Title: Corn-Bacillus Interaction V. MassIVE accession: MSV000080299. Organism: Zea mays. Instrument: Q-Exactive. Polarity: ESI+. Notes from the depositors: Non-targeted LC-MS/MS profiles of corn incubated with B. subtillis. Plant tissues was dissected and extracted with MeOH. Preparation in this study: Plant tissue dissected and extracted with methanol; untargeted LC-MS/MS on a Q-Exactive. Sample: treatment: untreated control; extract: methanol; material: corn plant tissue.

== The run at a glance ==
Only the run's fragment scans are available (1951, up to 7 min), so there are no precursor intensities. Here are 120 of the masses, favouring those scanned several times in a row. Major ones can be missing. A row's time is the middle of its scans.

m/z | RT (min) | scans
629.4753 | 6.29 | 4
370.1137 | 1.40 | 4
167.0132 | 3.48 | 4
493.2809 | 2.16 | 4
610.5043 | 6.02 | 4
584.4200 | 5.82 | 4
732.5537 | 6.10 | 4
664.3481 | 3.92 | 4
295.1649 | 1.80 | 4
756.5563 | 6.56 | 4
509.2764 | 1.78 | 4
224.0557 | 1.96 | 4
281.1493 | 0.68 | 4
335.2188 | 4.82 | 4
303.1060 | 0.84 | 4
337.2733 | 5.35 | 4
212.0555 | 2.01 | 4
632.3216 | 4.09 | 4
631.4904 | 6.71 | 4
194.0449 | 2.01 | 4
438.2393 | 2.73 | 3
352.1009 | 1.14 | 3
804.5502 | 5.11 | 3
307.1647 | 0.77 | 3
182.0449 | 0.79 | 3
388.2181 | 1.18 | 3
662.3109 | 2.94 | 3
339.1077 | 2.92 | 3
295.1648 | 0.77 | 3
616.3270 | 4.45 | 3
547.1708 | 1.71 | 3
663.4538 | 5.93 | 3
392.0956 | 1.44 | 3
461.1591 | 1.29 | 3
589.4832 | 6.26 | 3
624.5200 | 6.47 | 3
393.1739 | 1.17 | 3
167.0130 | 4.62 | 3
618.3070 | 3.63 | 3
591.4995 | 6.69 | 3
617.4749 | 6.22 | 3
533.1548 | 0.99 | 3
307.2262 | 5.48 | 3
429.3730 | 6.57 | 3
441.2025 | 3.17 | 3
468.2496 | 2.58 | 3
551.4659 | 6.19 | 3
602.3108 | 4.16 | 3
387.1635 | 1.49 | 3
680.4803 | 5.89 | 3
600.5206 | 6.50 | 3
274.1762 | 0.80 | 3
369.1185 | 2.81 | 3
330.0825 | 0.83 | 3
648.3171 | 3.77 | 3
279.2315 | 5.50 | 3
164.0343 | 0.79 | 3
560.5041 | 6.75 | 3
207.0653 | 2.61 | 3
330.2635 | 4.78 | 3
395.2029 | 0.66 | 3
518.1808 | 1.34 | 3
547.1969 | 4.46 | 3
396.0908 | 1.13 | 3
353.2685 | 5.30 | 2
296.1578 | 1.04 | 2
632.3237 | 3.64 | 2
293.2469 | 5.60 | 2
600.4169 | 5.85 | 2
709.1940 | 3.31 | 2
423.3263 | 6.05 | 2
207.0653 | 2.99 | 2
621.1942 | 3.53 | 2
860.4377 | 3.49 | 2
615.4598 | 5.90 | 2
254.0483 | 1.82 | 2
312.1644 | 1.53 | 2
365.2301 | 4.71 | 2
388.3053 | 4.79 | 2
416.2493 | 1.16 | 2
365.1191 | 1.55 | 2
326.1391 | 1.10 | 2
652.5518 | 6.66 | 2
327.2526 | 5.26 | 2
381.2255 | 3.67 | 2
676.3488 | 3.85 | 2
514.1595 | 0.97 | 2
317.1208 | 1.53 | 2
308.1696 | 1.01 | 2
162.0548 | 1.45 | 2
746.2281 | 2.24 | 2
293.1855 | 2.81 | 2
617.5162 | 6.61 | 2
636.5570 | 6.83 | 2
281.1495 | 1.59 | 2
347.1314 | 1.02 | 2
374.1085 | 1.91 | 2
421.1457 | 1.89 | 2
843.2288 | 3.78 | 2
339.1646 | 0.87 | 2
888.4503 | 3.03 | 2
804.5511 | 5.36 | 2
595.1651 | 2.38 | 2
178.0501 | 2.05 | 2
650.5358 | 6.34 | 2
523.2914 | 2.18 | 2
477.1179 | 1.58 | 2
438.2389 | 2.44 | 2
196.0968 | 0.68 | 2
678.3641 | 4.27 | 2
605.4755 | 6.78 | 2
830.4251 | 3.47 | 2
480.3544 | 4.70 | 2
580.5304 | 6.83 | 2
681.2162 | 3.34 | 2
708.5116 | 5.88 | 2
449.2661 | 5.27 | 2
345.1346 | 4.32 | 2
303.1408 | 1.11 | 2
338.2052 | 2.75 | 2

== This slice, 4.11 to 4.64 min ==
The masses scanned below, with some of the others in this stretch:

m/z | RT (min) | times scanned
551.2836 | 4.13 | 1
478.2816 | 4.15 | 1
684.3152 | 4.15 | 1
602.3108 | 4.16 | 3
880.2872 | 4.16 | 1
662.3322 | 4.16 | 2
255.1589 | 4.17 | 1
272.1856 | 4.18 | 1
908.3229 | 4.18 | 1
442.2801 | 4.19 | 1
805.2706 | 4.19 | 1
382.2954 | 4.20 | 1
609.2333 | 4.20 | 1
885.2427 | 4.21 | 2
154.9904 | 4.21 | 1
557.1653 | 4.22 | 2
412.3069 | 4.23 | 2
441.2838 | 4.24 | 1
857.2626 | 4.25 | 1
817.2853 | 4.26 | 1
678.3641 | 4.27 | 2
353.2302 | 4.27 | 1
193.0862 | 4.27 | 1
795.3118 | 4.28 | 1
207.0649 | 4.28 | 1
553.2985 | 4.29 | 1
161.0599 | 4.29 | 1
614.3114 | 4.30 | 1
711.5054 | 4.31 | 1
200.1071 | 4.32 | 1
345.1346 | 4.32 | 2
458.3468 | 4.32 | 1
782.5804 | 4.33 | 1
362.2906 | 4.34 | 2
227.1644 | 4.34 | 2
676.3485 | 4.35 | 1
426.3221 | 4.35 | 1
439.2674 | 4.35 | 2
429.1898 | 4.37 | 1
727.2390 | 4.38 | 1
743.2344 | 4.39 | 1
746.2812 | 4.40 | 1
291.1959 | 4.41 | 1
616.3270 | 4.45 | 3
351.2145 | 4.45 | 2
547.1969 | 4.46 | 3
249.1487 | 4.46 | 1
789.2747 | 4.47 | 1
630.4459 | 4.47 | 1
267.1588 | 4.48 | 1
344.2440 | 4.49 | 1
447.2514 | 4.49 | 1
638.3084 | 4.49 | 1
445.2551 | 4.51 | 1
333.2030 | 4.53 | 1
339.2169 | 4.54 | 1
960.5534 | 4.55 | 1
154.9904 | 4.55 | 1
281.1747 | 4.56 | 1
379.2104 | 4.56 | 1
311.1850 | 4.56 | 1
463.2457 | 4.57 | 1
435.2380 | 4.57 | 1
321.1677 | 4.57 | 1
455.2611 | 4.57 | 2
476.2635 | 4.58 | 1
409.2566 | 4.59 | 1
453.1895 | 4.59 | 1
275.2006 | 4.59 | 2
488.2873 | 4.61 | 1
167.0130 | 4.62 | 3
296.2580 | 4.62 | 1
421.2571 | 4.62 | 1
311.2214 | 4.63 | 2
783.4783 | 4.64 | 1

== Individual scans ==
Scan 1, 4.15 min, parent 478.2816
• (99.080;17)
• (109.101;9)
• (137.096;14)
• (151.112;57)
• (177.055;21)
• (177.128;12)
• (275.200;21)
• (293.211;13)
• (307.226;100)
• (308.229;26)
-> By mass alone: 109.101 C8H13+.

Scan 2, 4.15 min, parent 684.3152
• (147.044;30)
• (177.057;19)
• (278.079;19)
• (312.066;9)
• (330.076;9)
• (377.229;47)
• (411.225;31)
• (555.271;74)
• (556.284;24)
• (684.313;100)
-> Tentative composition C30H51N3NaO11S+. This ion alone may not settle the call. Estimated probability 0.72.
Fragment ions: 684.313 = C30H51N3NaO11S+ precursor; 555.271 = C25H44N2NaO8S+; 411.225 = C22H32N2NaO4+; 147.044 = C9H7O2+

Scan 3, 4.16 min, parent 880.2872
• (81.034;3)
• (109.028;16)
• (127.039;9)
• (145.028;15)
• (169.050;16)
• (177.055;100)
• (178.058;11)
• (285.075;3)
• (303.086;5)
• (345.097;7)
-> [M+NH4]+ of C40H46O21; a weak lead is COc1cc(C=CC(=O)OCC2OC(COC(C)=O)(OC3OC(COC(C)=O)C(O)C(OC(C)=O)C3OC(C)=O)C(OC(=O)C=Cc3ccc(O)c(OC)c3)C2O)ccc1O or something close to it. Estimated probability 0.53. Class: Carboxylic acids and derivatives.
Fragment ions: 345.097 = C18H17O7+; 303.086 = C16H15O6+; 177.055 = C10H9O3+; 169.050 = C8H9O4+; 145.028 = C9H5O2+; 127.039 = C6H7O3+; 109.028 = C6H5O2+

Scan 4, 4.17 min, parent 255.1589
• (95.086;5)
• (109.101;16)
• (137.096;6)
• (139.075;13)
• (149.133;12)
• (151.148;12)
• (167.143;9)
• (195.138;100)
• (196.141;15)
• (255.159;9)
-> Likely formula C14H22O4 ([M+H]+, ion C14H23O4+). Estimated probability 0.91.
Fragment ions: 255.159 = C14H23O4+ precursor; 195.138 = C12H19O2+; 167.143 = C11H19O+; 151.148 = C11H19+; 149.133 = C11H17+; 139.075 = C8H11O2+; 137.096 = C9H13O+; 109.101 = C8H13+; 95.086 = C7H11+

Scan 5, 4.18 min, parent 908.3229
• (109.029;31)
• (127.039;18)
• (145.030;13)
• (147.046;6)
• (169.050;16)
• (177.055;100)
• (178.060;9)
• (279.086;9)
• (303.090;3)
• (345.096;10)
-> Likely formula C42H50O21 ([M+NH4]+, ion C42H54NO21+). Estimated probability 0.91. Class: Carboxylic acids and derivatives.
Fragment ions: 345.096 = C18H17O7+; 279.086 = C14H15O6+; 177.055 = C10H9O3+; 169.050 = C8H9O4+; 127.039 = C6H7O3+; 109.029 = C6H5O2+

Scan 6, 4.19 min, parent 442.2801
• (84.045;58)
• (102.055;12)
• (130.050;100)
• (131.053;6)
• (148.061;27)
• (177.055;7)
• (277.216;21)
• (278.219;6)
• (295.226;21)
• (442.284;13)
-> Likely formula C23H39NO7 ([M+H]+, ion C23H40NO7+). Estimated probability 0.88. Class: Carboxylic acids and derivatives.
Fragment ions: 442.284 = C23H40NO7+ precursor; 295.226 = C18H31O3+; 277.216 = C18H29O2+; 177.055 = C10H9O3+; 148.061 = C5H10NO4+; 130.050 = C5H8NO3+; 102.055 = C4H8NO2+; 84.045 = C4H6NO+

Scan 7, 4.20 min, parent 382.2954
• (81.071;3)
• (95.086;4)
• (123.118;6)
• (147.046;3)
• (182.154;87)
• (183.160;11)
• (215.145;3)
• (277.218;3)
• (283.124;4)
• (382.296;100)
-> Tentative composition C22H40NO4+. This scan alone may not settle the call. Estimated probability 0.82.
Fragment ions: 382.296 = C22H40NO4+ precursor; 182.154 = C11H20NO+; 123.118 = C9H15+; 95.086 = C7H11+

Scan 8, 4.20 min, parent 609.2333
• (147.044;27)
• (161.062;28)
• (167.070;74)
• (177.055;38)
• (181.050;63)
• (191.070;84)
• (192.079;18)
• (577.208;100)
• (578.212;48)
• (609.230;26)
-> Tentative composition C33H37O11+. Estimated probability 0.51.
Fragment ions: 609.230 = C33H37O11+ precursor; 577.208 = C32H33O10+; 192.079 = C11H12O3+•; 191.070 = C11H11O3+; 181.050 = C9H9O4+; 177.055 = C10H9O3+; 167.070 = C9H11O3+; 147.044 = C9H7O2+

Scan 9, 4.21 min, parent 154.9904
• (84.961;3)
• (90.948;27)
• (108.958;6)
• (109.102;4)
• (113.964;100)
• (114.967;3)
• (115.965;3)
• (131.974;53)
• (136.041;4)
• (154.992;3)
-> Reads as inorganic or metal-containing ion. Estimated probability 0.80.

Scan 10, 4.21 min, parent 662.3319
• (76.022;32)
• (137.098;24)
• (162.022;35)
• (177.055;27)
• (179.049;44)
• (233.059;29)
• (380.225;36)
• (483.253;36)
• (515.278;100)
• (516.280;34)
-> Tentative composition C30H52N3O11S+. Estimated probability 0.77.
Fragment ions: 380.225 = C21H34NO3S+; 177.055 = C10H9O3+; 162.022 = C5H8NO3S+; 76.022 = C2H6NS+

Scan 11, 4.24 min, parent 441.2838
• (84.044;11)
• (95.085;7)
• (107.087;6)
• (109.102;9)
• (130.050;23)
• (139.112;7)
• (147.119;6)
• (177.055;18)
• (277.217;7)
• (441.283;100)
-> By mass alone: 130.050 C5H8NO3+, 95.085 C7H11+, 84.044 C4H6NO+. Possible markers: 84.044 (glutamate or glutamine fragment).

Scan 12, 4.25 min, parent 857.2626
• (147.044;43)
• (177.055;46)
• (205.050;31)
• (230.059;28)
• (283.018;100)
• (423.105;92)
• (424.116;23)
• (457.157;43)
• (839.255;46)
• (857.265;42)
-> Likely formula C43H46O17 ([M+Na]+, ion C43H46NaO17+). This ion alone may not settle the call. Estimated probability 0.74.
Fragment ions: 857.265 = C43H46NaO17+ precursor; 839.255 = C43H44NaO16+; 230.059 = C13H10O4+•; 205.050 = C11H9O4+; 177.055 = C10H9O3+; 147.044 = C9H7O2+

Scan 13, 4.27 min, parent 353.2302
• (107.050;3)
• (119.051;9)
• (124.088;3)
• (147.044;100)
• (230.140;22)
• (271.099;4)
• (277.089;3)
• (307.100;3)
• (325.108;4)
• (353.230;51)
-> Tentative composition C18H34NaO5+. This spectrum alone may not be enough to confirm it.

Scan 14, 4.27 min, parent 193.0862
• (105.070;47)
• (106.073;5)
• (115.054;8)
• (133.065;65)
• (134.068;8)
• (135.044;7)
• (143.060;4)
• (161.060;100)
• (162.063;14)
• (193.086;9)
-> C11H14O4, seen as [M+H-H2O]+. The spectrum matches Sinapyl alcohol, c1c(C=CCO)cc(OC)c(O)c1OC (MSI level 2). (Benzenoids > Phenols).
Fragment ions: 193.086 = C11H13O3+ precursor; 161.060 = C10H9O2+; 135.044 = C8H7O2+; 133.065 = C9H9O+; 115.054 = C9H7+; 105.070 = C8H9+

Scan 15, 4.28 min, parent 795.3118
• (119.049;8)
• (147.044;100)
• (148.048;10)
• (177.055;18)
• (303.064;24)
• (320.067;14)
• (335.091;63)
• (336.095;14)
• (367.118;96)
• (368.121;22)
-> Tentative composition C44H47N2O12+. Estimated probability 0.61.
Fragment ions: 367.118 = C21H19O6+; 320.067 = C19H12O5+•; 303.064 = C19H11O4+; 177.055 = C10H9O3+; 147.044 = C9H7O2+; 119.049 = C8H7O+

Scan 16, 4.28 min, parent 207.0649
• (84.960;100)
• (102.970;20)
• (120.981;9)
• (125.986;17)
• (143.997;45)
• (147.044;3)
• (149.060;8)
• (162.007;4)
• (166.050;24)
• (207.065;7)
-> Likely calcium adduct ion: CaC5H15N2O4+. Estimated probability 0.87.

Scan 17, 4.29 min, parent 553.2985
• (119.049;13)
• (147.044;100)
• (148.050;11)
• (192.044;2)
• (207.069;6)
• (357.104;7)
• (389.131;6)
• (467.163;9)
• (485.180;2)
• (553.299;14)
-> Likely formula C27H46O10 ([M+Na]+, ion C27H46NaO10+). This ion alone may not settle the call. Estimated probability 0.86.
Fragment ions: 553.299 = C27H46NaO10+ precursor; 147.044 = C9H7O2+; 119.049 = C8H7O+

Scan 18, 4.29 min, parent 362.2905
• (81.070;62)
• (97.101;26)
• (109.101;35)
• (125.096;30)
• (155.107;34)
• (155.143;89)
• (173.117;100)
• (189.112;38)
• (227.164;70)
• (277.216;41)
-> A weak lead: FA 19:1;O3, C19H36O5, [M+NH4]+. Estimated probability 0.69.
Fragment ions: 277.216 = C18H29O2+; 189.112 = C9H17O4+; 173.117 = C9H17O3+; 155.143 = C10H19O+; 155.107 = C9H15O2+; 125.096 = C8H13O+; 109.101 = C8H13+; 97.101 = C7H13+; 81.070 = C6H9+

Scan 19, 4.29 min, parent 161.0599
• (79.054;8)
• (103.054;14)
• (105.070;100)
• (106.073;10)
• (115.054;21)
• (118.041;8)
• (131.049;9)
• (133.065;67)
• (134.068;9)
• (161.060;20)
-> Composition C10H9O2+; not identified further. May be an in-source fragment. Estimated probability 1.00.
Fragment ions: 161.060 = C10H9O2+ precursor; 133.065 = C9H9O+; 131.049 = C9H7O+; 115.054 = C9H7+; 105.070 = C8H9+; 103.054 = C8H7+; 79.054 = C6H7+

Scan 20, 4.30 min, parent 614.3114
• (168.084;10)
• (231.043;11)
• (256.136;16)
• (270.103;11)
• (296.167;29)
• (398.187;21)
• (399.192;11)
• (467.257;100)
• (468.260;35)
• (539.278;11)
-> Likely formula C29H47N3O9S ([M+H]+, ion C29H48N3O9S+). Estimated probability 0.72. Class: Carboxylic acids and derivatives. This ion alone may not settle the call.
Fragment ions: 539.278 = C27H43N2O7S+; 467.257 = C24H39N2O5S+; 296.167 = C16H26NO2S+; 270.103 = C18H12N3+; 256.136 = C13H22NO2S+; 168.084 = C9H14NS+

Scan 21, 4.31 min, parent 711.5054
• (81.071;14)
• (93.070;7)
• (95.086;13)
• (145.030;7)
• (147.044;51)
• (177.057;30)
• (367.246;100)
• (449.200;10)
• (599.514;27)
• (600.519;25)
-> Comes out with scan 18, and together they fit one molecule, C19H36O5, as [M+NH4]+ there and [2M+Na]+ here. A weak lead: FA 19:1;O3, C19H36O5, [2M+Na]+. This ion alone may not settle the call. Estimated probability 0.56.
Fragment ions: 367.246 = C19H36NaO5+; 147.044 = C9H7O2+; 95.086 = C7H11+; 93.070 = C7H9+; 81.071 = C6H9+

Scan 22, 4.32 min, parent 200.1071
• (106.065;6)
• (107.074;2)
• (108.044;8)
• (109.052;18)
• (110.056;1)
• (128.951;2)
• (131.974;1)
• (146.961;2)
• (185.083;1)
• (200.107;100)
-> Likely formula C13H13NO ([M+H]+, ion C13H14NO+). Estimated probability 1.00. Class: Benzene and substituted derivatives.
Fragment ions: 200.107 = C13H14NO+ precursor; 109.052 = C6H7NO+•; 108.044 = C6H6NO+; 107.074 = C7H9N+•; 106.065 = C7H8N+
Structure candidates for C13H13NO [M+H]+, most likely first: p-(p-Toluidino)phenol, Cc1ccc(Nc2ccc(O)cc2)cc1 (0.16); 4-(2-methylanilino)phenol, Cc1ccccc1Nc1ccc(O)cc1 (0.03); other (0.81)

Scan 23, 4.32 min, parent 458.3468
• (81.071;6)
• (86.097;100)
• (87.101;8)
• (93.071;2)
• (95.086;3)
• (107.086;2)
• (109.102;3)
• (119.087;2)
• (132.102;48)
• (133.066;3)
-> Candidate ion formulas, none certain: C25H48NO6+ 0.60. Under C25H48NO6+: assigned product ions: 132.102 C6H14NO2+, 86.097 C5H12N+, 81.071 C6H9+.

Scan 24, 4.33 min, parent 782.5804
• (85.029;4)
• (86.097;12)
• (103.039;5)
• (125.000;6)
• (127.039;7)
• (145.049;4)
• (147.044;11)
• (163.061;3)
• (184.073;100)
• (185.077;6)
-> By mass alone: 103.039 C4H7O3+, 86.097 C5H12N+.

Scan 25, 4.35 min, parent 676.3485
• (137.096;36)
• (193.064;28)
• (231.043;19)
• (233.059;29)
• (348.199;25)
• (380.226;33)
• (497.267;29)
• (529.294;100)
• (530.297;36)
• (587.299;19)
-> Tentative composition C31H54N3O11S+. Estimated probability 0.63.
Fragment ions: 587.299 = C28H47N2O9S+; 529.294 = C26H45N2O7S+; 380.226 = C21H34NO3S+; 348.199 = C20H30NO2S+; 137.096 = C9H13O+

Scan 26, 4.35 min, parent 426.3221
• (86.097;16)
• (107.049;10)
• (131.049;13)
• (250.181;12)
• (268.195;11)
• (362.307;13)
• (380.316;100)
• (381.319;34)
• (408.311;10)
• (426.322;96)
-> Likely formula C24H43NO5 ([M+H]+, ion C24H44NO5+). Estimated probability 0.86.
Fragment ions: 426.322 = C24H44NO5+ precursor; 408.311 = C24H42NO4+; 380.316 = C23H42NO3+; 362.307 = C23H40NO2+; 250.181 = C15H24NO2+; 131.049 = C9H7O+; 107.049 = C7H7O+; 86.097 = C5H12N+

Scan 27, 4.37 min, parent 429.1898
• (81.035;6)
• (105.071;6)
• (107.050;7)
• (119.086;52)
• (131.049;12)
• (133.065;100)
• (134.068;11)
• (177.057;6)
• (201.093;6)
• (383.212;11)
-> Tentative composition C24H29O7+. Estimated probability 0.74.
Fragment ions: 133.065 = C9H9O+; 131.049 = C9H7O+; 119.086 = C9H11+

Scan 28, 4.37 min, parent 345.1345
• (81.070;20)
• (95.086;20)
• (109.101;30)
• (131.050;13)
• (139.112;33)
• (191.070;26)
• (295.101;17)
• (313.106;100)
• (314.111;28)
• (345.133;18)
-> Tentative composition C19H21O6+. Estimated probability 0.66.
Fragment ions: 345.133 = C19H21O6+ precursor; 313.106 = C18H17O5+; 191.070 = C11H11O3+; 139.112 = C9H15O+; 109.101 = C8H13+; 95.086 = C7H11+; 81.070 = C6H9+

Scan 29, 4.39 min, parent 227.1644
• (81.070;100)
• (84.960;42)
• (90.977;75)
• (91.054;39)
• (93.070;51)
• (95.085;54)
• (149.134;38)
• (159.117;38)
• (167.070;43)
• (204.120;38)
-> Tentative composition C13H23O3+. This scan alone may not settle the call. Some main peaks are unassigned, so the spectrum may be mixed.

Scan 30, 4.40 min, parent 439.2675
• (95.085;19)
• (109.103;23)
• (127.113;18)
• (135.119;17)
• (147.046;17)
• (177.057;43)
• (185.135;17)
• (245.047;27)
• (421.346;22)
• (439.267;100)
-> Tentative composition C24H39O7+.

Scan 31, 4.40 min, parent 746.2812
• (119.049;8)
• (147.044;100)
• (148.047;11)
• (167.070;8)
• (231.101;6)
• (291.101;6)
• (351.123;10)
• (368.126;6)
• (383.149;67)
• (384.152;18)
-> Likely formula C40H40O13 ([M+NH4]+, ion C40H44NO13+). Estimated probability 0.98.
Fragment ions: 383.149 = C22H23O6+; 351.123 = C21H19O5+; 291.101 = C19H15O3+; 231.101 = C14H15O3+; 167.070 = C9H11O3+; 147.044 = C9H7O2+; 119.049 = C8H7O+

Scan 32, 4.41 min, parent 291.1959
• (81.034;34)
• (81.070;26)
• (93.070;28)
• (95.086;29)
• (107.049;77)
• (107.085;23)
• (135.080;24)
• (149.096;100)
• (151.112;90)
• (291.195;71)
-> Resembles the [M+H]+ spectrum of FA 18:4 (m/z 277.2162); the precursor differs by +O -H2. 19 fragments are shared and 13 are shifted. So [M+H]+ of C18H26O3. The formula is firmer than the structure.
Fragment ions: 291.195 = C18H27O3+ precursor; 151.112 = C10H15O+; 149.096 = C10H13O+; 135.080 = C9H11O+; 107.085 = C8H11+; 107.049 = C7H7O+; 95.086 = C7H11+; 93.070 = C7H9+; 81.070 = C6H9+; 81.034 = C5H5O+

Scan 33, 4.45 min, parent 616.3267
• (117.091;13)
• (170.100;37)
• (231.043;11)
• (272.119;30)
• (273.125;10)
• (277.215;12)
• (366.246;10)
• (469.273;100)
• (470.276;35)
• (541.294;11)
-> Precursor loses C2H5NO2 to 541.294.

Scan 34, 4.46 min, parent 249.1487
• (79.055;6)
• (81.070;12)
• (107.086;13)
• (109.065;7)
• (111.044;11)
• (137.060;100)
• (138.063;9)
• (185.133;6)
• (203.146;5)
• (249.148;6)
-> Composition C15H21O3+; not identified further. Estimated probability 1.00.
Fragment ions: 249.148 = C15H21O3+ precursor; 185.133 = C14H17+; 137.060 = C8H9O2+; 111.044 = C6H7O2+; 109.065 = C7H9O+; 107.086 = C8H11+; 81.070 = C6H9+; 79.055 = C6H7+

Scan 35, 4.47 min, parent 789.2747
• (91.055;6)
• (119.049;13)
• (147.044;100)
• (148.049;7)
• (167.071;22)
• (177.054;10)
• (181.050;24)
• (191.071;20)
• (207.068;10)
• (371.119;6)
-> Tentative composition C42H45O15+. Estimated probability 0.54.
Fragment ions: 371.119 = C13H23O12+; 191.071 = C11H11O3+; 181.050 = C9H9O4+; 177.054 = C10H9O3+; 167.071 = C9H11O3+; 147.044 = C9H7O2+; 119.049 = C8H7O+; 91.055 = C7H7+
Structure candidates for C42H44O15 [M+H]+, most likely first: COc1cc(C(O)C(COC(=O)C=Cc2ccc(O)cc2)Oc2c(OC)cc(C3OCC4C(c5cc(OC)c6c(c5)OCO6)OCC34)cc2OC)cc(OC)c1O (in silico) (0.05); COc1cc(C(=O)C(COC(=O)C=Cc2ccc(O)cc2)Oc2c(OC)cc(C3OCC4C(c5cc(OC)c(O)c(OC)c5)OCC34)cc2OC)cc(OC)c1O (in silico) (0.05); other (0.90)

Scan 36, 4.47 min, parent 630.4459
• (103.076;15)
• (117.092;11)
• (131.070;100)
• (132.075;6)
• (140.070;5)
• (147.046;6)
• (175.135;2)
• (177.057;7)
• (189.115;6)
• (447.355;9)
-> Likely formula C30H60O12 ([M+NH4]+, ion C30H64NO12+). Estimated probability 0.87.
Fragment ions: 131.070 = C6H11O3+; 103.076 = C5H11O2+
Structure candidates for C30H60O12 [M+NH4]+, most likely first: CC(O)COC(C)COC(C)COC(C)COC(C)COC(C)COC(C)COC(C)COC(C)COC(C)C(=O)O (in silico) (0.17); CC(O)COC(C)COC(C)COC(C)COC(C)COC(C)COC(C)COC(C)COC(C)COCCC(=O)O (0.06); other (0.77)

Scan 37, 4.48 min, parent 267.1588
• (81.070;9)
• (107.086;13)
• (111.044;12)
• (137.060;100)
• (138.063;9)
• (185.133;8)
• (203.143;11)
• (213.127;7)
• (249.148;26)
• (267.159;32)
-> Composition C15H23O4+; not identified further. Estimated probability 1.00.
Fragment ions: 267.159 = C15H23O4+ precursor; 249.148 = C15H21O3+; 213.127 = C15H17O+; 203.143 = C14H19O+; 185.133 = C14H17+; 137.060 = C8H9O2+; 111.044 = C6H7O2+; 107.086 = C8H11+; 81.070 = C6H9+

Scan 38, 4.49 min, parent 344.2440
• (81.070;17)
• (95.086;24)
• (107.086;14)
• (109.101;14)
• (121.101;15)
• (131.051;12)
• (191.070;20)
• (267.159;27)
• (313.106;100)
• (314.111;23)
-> Composition C18H34NO5+; not identified further. This scan alone may not settle the call. Some main peaks are unassigned, so the spectrum may be mixed.

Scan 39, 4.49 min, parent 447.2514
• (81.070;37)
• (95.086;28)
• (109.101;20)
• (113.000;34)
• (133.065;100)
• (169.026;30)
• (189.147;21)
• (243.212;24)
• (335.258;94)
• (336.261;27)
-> Tentative composition C22H40O7P+. Estimated probability 0.54.
Fragment ions: 335.258 = C21H35O3+; 243.212 = C18H27+; 189.147 = C10H21O3+; 169.026 = C4H10O5P+; 133.065 = C9H9O+; 113.000 = CH6O4P+; 109.101 = C8H13+; 95.086 = C7H11+; 81.070 = C6H9+
Structure candidates for C22H39O7P [M+H]+, most likely first: CCC=CCC=CCC=CCCCCCCCC(=O)OCC(O)COP(=O)(O)OC (in silico) (0.17); other (0.83)

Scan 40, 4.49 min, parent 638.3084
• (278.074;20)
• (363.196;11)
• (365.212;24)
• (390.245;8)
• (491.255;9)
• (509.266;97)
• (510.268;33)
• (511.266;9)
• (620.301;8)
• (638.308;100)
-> Candidate ion formulas, none certain: C32H49NO10P+ 0.79. The first would be C32H48NO10P as [M+H]+. Under C32H49NO10P+: fragments: 620.301 C32H47NO9P+, 509.266 C27H42O7P+, 491.255 C27H40O6P+, 390.245 C26H32NO2+, 365.212 C24H29O3+, 363.196 C24H27O3+. Precursor loses C5H7NO3 to 509.266.

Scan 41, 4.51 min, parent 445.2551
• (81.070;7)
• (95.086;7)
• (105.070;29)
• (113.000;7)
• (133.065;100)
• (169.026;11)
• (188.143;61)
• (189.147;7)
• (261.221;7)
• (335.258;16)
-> By mass alone: 105.070 C8H9+, 95.086 C7H11+, 81.070 C6H9+.

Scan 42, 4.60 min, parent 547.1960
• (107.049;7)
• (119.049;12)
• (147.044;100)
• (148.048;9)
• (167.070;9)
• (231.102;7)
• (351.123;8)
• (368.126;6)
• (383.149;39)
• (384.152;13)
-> Likely formula C31H30O9 ([M+H]+, ion C31H31O9+). Estimated probability 0.74.
Fragment ions: 383.149 = C22H23O6+; 351.123 = C21H19O5+; 231.102 = C14H15O3+; 167.070 = C9H11O3+; 147.044 = C9H7O2+; 119.049 = C8H7O+; 107.049 = C7H7O+

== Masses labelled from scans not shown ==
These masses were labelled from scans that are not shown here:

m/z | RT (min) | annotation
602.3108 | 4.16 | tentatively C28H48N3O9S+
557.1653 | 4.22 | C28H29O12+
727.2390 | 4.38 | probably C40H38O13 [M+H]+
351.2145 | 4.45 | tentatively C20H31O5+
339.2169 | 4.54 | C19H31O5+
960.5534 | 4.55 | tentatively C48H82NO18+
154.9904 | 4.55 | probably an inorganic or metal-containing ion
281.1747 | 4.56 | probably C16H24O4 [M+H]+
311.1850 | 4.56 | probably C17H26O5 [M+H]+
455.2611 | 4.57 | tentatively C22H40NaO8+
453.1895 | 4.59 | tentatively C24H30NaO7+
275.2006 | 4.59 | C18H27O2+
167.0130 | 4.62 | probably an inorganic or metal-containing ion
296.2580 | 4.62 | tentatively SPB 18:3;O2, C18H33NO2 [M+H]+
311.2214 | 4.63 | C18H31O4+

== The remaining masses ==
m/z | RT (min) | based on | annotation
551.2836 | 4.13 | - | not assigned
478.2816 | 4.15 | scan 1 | not assigned
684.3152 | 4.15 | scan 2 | tentatively C30H51N3NaO11S+
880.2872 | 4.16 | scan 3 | tentatively COc1cc(C=CC(=O)OCC2OC(COC(C)=O)(OC3OC(COC(C)=O)C(O)C(OC(C)=O)C3OC(C)=O)C(OC(=O)C=Cc3ccc(O)c(OC)c3)C2O)ccc1O or an isomer, C40H46O21 [M+NH4]+
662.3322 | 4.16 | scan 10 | tentatively C30H52N3O11S+
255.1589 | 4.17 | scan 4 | probably C14H22O4 [M+H]+
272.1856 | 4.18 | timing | probably [M+NH4]+ of the molecule that gives 255.1589 (C14H22O4)
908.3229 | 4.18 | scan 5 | probably C42H50O21 [M+NH4]+
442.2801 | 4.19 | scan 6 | probably C23H39NO7 [M+H]+
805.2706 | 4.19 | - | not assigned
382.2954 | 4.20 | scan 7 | tentatively C22H40NO4+
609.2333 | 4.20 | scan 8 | tentatively C33H37O11+
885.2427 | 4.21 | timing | probably [M+Na]+ of the molecule that gives 880.2872 (C40H46O21)
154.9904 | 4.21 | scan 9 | probably an inorganic or metal-containing ion
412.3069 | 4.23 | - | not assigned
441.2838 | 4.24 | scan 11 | not assigned
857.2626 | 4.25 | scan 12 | probably C43H46O17 [M+Na]+
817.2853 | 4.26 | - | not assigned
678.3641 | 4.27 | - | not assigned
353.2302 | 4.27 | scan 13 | tentatively C18H34NaO5+
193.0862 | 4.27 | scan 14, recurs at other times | putatively Sinapyl alcohol, C11H14O4 [M+H-H2O]+ (perhaps background, or a peak's tail)
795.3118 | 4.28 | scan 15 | tentatively C44H47N2O12+
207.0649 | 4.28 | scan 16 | probably a calcium adduct ion
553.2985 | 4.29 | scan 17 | probably C27H46O10 [M+Na]+
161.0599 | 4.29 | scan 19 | C10H9O2+
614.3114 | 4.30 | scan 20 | probably C29H47N3O9S [M+H]+
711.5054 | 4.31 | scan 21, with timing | probably [2M+Na]+ of the molecule that gives 362.2906 (tentatively FA 19:1;O3)
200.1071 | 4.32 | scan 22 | probably C13H13NO [M+H]+
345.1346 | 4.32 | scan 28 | tentatively C19H21O6+
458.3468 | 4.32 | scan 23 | not assigned
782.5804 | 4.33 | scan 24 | not assigned
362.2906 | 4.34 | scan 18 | tentatively FA 19:1;O3, C19H36O5 [M+NH4]+
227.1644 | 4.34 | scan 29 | tentatively C13H23O3+ (the spectrum may be mixed)
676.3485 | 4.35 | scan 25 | tentatively C31H54N3O11S+
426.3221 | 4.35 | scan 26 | probably C24H43NO5 [M+H]+
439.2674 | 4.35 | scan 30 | tentatively C24H39O7+
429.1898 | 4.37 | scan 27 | tentatively C24H29O7+
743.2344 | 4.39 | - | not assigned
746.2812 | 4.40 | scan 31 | probably C40H40O13 [M+NH4]+
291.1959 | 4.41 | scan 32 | probably C18H26O3 [M+H]+
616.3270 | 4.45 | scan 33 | not assigned
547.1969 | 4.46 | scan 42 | probably C31H30O9 [M+H]+
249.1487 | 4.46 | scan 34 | C15H21O3+
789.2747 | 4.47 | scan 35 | tentatively C42H45O15+
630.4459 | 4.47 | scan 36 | probably C30H60O12 [M+NH4]+
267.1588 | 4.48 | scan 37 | C15H23O4+
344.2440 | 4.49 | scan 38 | probably C18H34NO5+ (the spectrum may be mixed)
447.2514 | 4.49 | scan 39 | tentatively C22H40O7P+
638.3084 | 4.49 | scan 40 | not assigned
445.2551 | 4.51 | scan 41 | not assigned
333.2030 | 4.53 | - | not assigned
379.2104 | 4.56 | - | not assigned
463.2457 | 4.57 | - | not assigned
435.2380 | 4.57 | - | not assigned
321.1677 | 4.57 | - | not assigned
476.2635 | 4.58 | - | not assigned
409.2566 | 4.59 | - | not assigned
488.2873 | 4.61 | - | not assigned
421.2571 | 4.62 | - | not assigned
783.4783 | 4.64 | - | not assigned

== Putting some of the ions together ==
- At 4.16 min, 2 masses probably come from one molecule, tentatively COc1cc(C=CC(=O)OCC2OC(COC(C)=O)(OC3OC(COC(C)=O)C(O)C(OC(C)=O)C3OC(C)=O)C(OC(=O)C=Cc3ccc(O)c(OC)c3)C2O)ccc1O or an isomer (C40H46O21): 880.2872 [M+NH4]+ and 885.2427 [M+Na]+.
- At 4.17 min, 2 masses probably come from one molecule, C14H22O4: 255.1589 [M+H]+ and 272.1856 [M+NH4]+.
- At 4.34 min, 2 masses probably come from one molecule, tentatively FA 19:1;O3 (C19H36O5): 362.2906 [M+NH4]+ and 711.5054 [2M+Na]+.